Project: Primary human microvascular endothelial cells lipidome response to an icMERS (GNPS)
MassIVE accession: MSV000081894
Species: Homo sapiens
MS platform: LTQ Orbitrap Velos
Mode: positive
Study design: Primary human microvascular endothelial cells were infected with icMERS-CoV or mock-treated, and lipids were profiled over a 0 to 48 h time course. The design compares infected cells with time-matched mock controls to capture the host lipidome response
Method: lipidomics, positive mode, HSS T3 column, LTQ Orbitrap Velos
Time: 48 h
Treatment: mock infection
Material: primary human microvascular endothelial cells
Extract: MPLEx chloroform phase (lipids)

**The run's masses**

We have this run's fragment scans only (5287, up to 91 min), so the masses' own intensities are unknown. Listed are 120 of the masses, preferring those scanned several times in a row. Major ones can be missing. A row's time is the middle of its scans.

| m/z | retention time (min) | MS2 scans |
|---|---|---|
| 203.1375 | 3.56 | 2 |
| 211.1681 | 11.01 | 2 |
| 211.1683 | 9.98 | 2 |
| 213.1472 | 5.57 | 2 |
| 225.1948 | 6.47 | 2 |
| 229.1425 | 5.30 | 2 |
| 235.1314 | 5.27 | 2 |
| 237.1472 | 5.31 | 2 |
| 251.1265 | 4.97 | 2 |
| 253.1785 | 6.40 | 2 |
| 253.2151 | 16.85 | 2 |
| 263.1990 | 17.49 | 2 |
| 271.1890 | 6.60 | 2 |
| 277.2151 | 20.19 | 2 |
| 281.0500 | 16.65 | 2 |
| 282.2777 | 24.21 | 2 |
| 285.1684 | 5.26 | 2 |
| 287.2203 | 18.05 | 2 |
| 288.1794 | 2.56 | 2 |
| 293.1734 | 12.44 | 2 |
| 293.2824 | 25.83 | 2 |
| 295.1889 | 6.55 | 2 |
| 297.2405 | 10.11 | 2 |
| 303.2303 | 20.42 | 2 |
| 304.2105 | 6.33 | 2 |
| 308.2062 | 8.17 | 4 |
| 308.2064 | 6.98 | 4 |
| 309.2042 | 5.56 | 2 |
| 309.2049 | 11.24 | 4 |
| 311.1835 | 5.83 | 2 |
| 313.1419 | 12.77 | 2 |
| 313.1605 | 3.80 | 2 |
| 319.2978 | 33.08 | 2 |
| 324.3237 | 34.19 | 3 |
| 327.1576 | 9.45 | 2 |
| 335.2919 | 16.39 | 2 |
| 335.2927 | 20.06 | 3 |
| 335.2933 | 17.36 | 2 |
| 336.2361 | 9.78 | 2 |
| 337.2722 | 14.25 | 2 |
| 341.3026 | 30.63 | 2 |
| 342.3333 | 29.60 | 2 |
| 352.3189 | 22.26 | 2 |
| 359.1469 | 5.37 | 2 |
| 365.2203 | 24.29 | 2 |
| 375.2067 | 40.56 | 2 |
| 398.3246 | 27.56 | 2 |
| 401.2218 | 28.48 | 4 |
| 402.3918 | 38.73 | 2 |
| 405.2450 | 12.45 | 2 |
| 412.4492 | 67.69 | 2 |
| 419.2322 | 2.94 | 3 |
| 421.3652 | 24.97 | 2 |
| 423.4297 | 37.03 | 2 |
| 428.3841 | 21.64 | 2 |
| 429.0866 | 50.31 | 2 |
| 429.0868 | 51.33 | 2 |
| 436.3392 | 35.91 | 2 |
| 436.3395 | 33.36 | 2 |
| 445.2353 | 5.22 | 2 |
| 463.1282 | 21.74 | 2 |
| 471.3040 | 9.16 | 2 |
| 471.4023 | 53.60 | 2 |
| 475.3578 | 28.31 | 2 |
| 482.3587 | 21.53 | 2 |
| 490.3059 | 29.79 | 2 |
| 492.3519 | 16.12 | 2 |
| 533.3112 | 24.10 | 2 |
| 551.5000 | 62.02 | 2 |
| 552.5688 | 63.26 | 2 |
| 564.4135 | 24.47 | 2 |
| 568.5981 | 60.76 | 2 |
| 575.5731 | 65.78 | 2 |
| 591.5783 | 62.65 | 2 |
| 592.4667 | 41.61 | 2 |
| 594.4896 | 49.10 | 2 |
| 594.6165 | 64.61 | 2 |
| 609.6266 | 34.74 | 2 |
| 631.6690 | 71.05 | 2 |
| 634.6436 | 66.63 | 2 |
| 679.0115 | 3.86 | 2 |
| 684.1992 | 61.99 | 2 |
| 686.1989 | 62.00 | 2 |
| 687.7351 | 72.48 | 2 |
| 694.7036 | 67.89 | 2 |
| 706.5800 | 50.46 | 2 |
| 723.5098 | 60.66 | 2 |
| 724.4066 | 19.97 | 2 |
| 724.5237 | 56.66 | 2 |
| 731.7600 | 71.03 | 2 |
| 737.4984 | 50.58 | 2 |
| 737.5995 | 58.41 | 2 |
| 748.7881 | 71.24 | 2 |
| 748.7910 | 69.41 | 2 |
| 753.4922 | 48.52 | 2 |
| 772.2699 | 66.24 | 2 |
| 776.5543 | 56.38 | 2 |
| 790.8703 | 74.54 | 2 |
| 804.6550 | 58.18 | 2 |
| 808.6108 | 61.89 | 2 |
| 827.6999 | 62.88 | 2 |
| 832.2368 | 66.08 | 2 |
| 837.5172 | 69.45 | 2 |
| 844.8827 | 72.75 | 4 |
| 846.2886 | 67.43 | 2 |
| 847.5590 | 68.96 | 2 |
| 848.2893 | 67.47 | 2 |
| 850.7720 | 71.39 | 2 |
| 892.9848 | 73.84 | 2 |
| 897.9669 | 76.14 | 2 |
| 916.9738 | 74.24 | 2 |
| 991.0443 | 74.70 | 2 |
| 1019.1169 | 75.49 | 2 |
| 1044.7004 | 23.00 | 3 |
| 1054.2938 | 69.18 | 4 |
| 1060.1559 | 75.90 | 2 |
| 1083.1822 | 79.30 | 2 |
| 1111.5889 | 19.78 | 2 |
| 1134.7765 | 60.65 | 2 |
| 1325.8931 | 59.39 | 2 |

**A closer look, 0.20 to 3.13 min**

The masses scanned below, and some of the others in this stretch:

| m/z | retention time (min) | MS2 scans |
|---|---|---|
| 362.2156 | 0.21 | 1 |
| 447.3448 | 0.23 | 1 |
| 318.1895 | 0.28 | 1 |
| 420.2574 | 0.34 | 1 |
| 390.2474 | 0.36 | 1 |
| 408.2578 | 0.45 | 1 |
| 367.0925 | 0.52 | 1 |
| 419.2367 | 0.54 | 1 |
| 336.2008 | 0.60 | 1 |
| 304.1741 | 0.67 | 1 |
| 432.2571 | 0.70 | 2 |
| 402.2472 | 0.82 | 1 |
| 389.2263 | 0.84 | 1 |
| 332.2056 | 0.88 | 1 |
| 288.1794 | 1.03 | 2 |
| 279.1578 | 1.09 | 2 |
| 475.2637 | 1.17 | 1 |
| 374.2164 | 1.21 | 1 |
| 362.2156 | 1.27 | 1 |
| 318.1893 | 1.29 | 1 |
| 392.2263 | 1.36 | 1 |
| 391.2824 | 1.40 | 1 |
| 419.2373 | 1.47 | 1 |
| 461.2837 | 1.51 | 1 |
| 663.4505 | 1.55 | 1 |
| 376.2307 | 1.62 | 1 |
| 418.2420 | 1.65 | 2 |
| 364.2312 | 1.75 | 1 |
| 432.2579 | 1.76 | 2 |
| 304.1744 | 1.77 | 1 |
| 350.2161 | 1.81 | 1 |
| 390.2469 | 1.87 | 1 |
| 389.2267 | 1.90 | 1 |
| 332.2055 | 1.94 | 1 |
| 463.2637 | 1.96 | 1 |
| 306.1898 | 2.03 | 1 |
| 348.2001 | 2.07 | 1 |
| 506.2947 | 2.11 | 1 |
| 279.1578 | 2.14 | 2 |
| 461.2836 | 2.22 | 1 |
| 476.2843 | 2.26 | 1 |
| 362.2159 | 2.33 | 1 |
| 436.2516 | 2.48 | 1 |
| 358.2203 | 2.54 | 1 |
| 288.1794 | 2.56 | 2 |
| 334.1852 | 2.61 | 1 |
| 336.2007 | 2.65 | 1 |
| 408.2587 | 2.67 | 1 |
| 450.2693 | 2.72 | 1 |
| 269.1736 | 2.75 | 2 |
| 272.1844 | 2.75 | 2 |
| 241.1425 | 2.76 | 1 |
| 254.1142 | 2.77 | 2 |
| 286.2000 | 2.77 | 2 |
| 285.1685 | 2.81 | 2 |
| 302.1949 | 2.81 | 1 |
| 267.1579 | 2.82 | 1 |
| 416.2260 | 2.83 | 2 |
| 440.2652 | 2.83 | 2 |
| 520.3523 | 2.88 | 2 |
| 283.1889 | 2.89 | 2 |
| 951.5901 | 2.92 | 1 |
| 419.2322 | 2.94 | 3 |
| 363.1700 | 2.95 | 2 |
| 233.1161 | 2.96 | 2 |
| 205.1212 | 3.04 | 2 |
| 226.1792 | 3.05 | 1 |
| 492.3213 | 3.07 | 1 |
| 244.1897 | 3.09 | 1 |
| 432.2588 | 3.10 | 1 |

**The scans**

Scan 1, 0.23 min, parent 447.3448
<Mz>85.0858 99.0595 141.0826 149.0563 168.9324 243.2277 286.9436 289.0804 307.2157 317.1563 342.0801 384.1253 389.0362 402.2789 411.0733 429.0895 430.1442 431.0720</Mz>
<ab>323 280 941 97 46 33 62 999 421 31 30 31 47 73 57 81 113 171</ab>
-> Best ion formula, uncertain: C28H47O4+. A better scan would help confirm this. Much of the strong signal is not assigned to this ion.

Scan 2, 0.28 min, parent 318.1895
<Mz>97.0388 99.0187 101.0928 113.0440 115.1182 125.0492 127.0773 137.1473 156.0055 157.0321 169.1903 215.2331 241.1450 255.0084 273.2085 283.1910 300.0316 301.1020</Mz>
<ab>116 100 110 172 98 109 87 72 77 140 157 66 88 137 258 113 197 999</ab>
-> Low-mass fragments fit 99.0187 C3H3N2O2+, 97.0388 C4H5N2O+.

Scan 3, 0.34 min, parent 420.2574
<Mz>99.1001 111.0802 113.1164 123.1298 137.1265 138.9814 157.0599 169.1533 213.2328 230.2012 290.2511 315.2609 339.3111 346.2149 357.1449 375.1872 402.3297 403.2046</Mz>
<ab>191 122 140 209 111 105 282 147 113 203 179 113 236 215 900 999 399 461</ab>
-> Low-mass fragments fit 157.0599 C6H9N2O3+, 111.0802 C7H11O+.

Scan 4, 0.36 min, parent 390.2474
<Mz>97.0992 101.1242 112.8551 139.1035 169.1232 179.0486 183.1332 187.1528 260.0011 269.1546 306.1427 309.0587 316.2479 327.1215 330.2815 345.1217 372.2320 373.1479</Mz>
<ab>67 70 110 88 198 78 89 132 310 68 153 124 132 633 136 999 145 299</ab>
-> Mass differences fit C2H2O3 to 316.2479.

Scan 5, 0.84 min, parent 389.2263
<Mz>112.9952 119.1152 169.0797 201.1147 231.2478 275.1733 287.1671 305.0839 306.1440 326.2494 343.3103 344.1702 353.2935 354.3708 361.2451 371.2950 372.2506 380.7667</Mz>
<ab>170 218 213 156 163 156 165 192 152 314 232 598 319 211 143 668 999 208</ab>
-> Mass differences fit C2H7N to 344.1702.

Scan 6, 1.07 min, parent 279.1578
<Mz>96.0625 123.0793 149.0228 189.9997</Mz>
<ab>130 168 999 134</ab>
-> C16H23O4+; most likely C16H22O4 as [M+H]+. No structure assigned. Class: Benzene and substituted derivatives.

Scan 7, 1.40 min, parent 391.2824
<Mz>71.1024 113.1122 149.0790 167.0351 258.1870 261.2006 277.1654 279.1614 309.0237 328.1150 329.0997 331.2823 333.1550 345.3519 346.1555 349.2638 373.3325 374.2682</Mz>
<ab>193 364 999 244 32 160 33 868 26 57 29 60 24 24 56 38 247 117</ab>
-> Best ion formula, uncertain: C24H39O4+. Much of the strong signal is not assigned to this ion.

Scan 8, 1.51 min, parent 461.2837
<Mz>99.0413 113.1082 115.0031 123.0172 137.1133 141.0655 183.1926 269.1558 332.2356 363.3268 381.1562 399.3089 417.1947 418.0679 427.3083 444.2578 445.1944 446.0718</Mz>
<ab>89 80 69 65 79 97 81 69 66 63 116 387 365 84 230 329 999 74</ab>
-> Mass differences fit NH3 to 444.2578. Low-mass fragments fit 141.0655 C6H9N2O2+.

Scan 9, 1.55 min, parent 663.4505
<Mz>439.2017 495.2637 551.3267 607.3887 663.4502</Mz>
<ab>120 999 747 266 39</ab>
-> Mass differences fit C4H8 to 607.3887. Likely Tris(2,4-di-tert-butylphenyl)phosphate, CC(C)(C)c1ccc(OP(=O)(Oc2ccc(C(C)(C)C)cc2C(C)(C)C)Oc2ccc(C(C)(C)C)cc2C(C)(C)C)c(C(C)(C)C)c1 or a close isomer (C42H63O4P, [M+H]+). Class: Organic phosphoric acids and derivatives.
Ranked candidates for C42H63O4P [M+H]+: Tris(2,4-di-tert-butylphenyl)phosphate, CC(C)(C)c1ccc(OP(=O)(Oc2ccc(C(C)(C)C)cc2C(C)(C)C)Oc2ccc(C(C)(C)C)cc2C(C)(C)C)c(C(C)(C)C)c1, p=0.40; tris(3,5-ditert-butylphenyl) phosphate, CC(C)(C)c1cc(OP(=O)(Oc2cc(C(C)(C)C)cc(C(C)(C)C)c2)Oc2cc(C(C)(C)C)cc(C(C)(C)C)c2)cc(C(C)(C)C)c1, p=0.04; not listed, p=0.56

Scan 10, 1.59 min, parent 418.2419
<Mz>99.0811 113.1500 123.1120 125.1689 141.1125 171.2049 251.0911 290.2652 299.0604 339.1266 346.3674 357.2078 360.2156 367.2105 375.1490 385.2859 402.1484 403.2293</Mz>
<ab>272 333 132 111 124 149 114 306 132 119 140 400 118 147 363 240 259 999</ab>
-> Low-mass fragments fit 141.1125 C6H13N4+.

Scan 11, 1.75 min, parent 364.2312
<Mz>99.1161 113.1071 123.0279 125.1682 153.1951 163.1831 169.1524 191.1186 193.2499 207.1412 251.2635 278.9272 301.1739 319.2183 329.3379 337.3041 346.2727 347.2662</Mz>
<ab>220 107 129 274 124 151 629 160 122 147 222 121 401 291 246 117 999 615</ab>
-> Low-mass fragments fit 113.1071 C6H13N2+, 99.1161 C7H15+.

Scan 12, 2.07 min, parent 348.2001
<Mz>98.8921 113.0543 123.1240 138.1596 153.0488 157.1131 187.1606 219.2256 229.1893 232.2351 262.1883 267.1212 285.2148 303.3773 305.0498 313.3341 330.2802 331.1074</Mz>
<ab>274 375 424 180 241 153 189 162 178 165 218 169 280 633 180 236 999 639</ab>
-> No confident match or formula.

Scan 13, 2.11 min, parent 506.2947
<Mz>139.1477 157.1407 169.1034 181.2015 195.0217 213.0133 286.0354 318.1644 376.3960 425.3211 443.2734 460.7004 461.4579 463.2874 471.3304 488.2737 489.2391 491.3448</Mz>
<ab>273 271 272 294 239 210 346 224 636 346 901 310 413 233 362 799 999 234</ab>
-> Low-mass fragments fit 139.1477 C10H19+.

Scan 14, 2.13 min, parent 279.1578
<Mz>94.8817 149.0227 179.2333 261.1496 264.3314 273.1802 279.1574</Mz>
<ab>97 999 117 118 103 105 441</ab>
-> C16H23O4+; most likely C16H22O4 as [M+H]+. No structure assigned. Class: Benzene and substituted derivatives.

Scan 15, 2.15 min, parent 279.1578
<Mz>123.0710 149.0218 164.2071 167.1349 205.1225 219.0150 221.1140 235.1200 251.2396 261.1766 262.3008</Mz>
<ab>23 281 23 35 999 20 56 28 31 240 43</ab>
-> Peaks explained: 205.1225 C13H17O2+, 149.0218 C8H5O3+. Best ion formula, uncertain: C16H23O4+.

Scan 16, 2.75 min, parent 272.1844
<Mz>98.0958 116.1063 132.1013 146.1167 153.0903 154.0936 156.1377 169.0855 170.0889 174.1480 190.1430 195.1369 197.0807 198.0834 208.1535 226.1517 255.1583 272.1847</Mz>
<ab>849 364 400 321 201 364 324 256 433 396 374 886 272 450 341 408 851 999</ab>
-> Ion formula C14H26NO4+; adduct and structure open.

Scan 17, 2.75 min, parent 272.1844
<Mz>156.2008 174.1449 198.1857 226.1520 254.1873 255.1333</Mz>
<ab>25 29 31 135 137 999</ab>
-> Ion formula C14H26NO4+; adduct and structure open. A better scan would help confirm this. Much of the strong signal is not assigned to this ion.

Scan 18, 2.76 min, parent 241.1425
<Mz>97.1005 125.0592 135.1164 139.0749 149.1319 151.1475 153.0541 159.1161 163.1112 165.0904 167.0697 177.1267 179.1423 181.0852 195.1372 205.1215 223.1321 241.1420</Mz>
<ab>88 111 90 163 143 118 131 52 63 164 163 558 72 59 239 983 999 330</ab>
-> Level 3: related to the [M+H]+ ion of Loliolide, CC1(C)CC(O)CC2(C)OC(=O)C=C12, with +C2H4O (+44.0262 Da). Ion C13H21O4+, neutral C13H20O4. Treat the relationship as a lead only.

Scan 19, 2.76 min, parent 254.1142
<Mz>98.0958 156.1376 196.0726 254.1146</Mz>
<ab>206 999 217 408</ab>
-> Mass differences fit H3PO4 to 156.1376. Best ion formula, uncertain: C9H21NO5P+.

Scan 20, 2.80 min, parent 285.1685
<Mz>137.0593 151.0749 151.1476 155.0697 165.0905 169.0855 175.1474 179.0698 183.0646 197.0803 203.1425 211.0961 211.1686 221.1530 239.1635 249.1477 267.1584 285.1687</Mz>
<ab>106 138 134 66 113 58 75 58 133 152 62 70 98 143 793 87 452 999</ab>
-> Ion formula C15H25O5+; adduct and structure open.

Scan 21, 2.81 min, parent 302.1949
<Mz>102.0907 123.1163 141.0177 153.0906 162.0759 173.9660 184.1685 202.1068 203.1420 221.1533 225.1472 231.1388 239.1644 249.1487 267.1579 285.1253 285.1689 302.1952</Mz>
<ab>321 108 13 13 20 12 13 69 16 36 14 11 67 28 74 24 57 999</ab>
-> Fragment formulas: 267.1579 C15H23O4+, 239.1644 C14H23O3+, 202.1068 C9H16NO4+, 123.1163 C9H15+. Ion formula C15H28NO5+; adduct and structure open.

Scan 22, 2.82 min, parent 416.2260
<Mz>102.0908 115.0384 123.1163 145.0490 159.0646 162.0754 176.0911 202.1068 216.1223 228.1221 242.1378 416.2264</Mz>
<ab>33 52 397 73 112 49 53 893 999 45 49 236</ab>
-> C20H34NO8+; most likely C20H33NO8 as [M+H]+. No structure assigned.
Ranked candidates for C20H33NO8 [M+H]+: COC(=O)CCC(=O)OCCN1C(C)(C)CC(OC(=O)CCC(=O)O)CC1(C)C (in silico), p=0.17; not listed, p=0.83

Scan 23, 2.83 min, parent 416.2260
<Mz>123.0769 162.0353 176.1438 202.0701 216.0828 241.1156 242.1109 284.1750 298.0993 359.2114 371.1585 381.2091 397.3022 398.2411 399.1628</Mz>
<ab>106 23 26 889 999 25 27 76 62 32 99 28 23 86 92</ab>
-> Ion formula C20H34NO8+; adduct and structure open. A better scan would help confirm this.

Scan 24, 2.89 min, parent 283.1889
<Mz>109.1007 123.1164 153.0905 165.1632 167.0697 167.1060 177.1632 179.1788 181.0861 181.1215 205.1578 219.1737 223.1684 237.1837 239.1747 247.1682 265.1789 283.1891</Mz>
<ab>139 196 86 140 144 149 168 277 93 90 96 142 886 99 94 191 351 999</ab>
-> Fragment formulas: 265.1789 C16H25O3+, 223.1684 C14H23O2+. C16H27O4+; most likely C16H26O4 as [M+H]+. No structure assigned.

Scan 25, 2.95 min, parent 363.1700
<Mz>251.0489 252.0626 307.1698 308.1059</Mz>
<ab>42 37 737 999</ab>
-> Best ion formula, uncertain: C20H28O4P+. A better scan would help confirm this. Much of the strong signal is not assigned to this ion.

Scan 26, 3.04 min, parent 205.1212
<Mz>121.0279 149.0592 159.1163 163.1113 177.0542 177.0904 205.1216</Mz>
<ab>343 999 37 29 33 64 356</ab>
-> Fragment formulas: 149.0592 C9H9O2+, 121.0279 C7H5O2+. Ion formula C13H17O2+; adduct and structure open. Class: Organooxygen compounds.
Ranked candidates for C13H16O2 [M+H]+: 1-(4-ethoxyphenyl)-3-methylbut-2-en-1-one, CCOc1ccc(C(=O)C=C(C)C)cc1, p=0.22; not listed, p=0.78

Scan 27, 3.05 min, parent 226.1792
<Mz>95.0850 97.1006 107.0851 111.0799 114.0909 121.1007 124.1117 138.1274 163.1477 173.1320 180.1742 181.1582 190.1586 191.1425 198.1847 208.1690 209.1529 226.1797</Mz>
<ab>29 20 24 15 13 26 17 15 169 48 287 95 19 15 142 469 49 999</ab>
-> Assigned product ions: 208.1690 C13H22NO+, 180.1742 C12H22N+, 163.1477 C12H19+. Ion formula C13H24NO2+; adduct and structure open.

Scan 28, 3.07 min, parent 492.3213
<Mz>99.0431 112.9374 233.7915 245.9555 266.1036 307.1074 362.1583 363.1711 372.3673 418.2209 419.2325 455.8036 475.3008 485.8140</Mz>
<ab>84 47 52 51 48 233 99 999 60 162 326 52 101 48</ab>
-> Best ion formula, uncertain: C28H47NO4P+. This ion alone may not settle the call.

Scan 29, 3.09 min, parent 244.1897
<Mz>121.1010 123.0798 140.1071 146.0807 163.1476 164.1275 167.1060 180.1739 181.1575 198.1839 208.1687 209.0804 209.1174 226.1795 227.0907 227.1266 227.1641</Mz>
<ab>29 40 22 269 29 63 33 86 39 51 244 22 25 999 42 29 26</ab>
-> Peaks explained: 226.1795 C13H24NO2+, 208.1687 C13H22NO+, 180.1739 C12H22N+, 146.0807 C6H12NO3+. C13H26NO3+; most likely C13H25NO3 as [M+H]+. No structure assigned.

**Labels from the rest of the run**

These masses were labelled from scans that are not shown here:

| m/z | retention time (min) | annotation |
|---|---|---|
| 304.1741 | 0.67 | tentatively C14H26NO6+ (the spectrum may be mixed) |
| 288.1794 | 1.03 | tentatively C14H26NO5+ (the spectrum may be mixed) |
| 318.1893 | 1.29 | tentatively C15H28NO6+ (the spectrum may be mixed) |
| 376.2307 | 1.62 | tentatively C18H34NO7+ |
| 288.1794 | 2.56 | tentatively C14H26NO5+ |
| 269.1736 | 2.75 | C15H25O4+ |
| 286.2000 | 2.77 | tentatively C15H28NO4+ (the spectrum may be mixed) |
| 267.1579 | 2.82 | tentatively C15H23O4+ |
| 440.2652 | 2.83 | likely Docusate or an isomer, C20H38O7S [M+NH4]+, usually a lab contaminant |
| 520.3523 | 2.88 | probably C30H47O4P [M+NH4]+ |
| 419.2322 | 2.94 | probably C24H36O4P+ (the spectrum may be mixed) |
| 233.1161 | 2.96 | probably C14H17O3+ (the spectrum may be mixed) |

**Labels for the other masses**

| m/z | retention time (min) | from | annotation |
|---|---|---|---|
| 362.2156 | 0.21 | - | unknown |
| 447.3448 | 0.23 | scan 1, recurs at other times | tentatively C28H47O4+ (the spectrum may be mixed) (perhaps background, or a peak's tail) |
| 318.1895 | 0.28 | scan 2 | unknown |
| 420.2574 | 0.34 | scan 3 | unknown |
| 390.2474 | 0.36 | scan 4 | unknown |
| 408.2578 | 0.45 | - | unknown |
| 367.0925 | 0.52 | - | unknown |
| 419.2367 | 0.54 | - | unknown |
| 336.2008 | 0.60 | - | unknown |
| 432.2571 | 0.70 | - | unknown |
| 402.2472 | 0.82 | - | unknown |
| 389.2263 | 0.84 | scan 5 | unknown |
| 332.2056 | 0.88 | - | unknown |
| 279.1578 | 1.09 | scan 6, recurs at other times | probably C16H22O4 [M+H]+ (perhaps background, or a peak's tail) |
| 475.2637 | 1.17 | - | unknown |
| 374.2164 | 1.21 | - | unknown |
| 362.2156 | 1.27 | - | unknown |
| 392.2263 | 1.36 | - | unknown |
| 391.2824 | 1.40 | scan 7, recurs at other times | tentatively C24H39O4+ (the spectrum may be mixed) (perhaps background, or a peak's tail) |
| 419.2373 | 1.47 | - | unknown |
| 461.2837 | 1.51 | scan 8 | unknown |
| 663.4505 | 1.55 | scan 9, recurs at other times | likely Tris(2,4-di-tert-butylphenyl)phosphate or an isomer, C42H63O4P [M+H]+, usually a lab contaminant (perhaps background, or a peak's tail) |
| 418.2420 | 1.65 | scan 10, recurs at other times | unknown (perhaps background, or a peak's tail) |
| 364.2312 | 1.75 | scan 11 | unknown |
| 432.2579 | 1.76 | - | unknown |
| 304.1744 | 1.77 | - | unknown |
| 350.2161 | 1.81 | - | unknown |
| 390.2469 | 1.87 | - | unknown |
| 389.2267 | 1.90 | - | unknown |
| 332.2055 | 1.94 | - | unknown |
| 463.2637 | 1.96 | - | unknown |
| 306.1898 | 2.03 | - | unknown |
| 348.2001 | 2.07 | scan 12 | unknown |
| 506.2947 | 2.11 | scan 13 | unknown |
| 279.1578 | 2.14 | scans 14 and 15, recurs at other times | probably C16H22O4 [M+H]+ (perhaps background, or a peak's tail) |
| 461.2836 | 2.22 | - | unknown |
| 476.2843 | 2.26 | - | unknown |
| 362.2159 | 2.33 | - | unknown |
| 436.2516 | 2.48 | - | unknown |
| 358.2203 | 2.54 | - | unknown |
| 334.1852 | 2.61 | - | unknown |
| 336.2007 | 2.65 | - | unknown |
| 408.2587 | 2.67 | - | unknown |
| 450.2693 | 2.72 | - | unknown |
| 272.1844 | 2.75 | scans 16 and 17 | C14H26NO4+ |
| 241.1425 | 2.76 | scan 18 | probably C13H20O4 [M+H]+ |
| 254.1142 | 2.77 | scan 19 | tentatively C9H21NO5P+ |
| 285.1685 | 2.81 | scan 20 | C15H25O5+ |
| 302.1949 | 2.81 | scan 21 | C15H28NO5+ |
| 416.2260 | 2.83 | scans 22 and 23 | probably C20H33NO8 [M+H]+ |
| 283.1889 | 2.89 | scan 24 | probably C16H26O4 [M+H]+ |
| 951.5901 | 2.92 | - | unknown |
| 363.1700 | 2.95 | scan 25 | tentatively C20H28O4P+ (the spectrum may be mixed) |
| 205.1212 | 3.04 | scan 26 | C13H17O2+ |
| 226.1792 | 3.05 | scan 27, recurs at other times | C13H24NO2+ (perhaps background, or a peak's tail) |
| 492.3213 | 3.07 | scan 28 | tentatively C28H47NO4P+ |
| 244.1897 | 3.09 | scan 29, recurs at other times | probably C13H25NO3 [M+H]+ (perhaps background, or a peak's tail) |
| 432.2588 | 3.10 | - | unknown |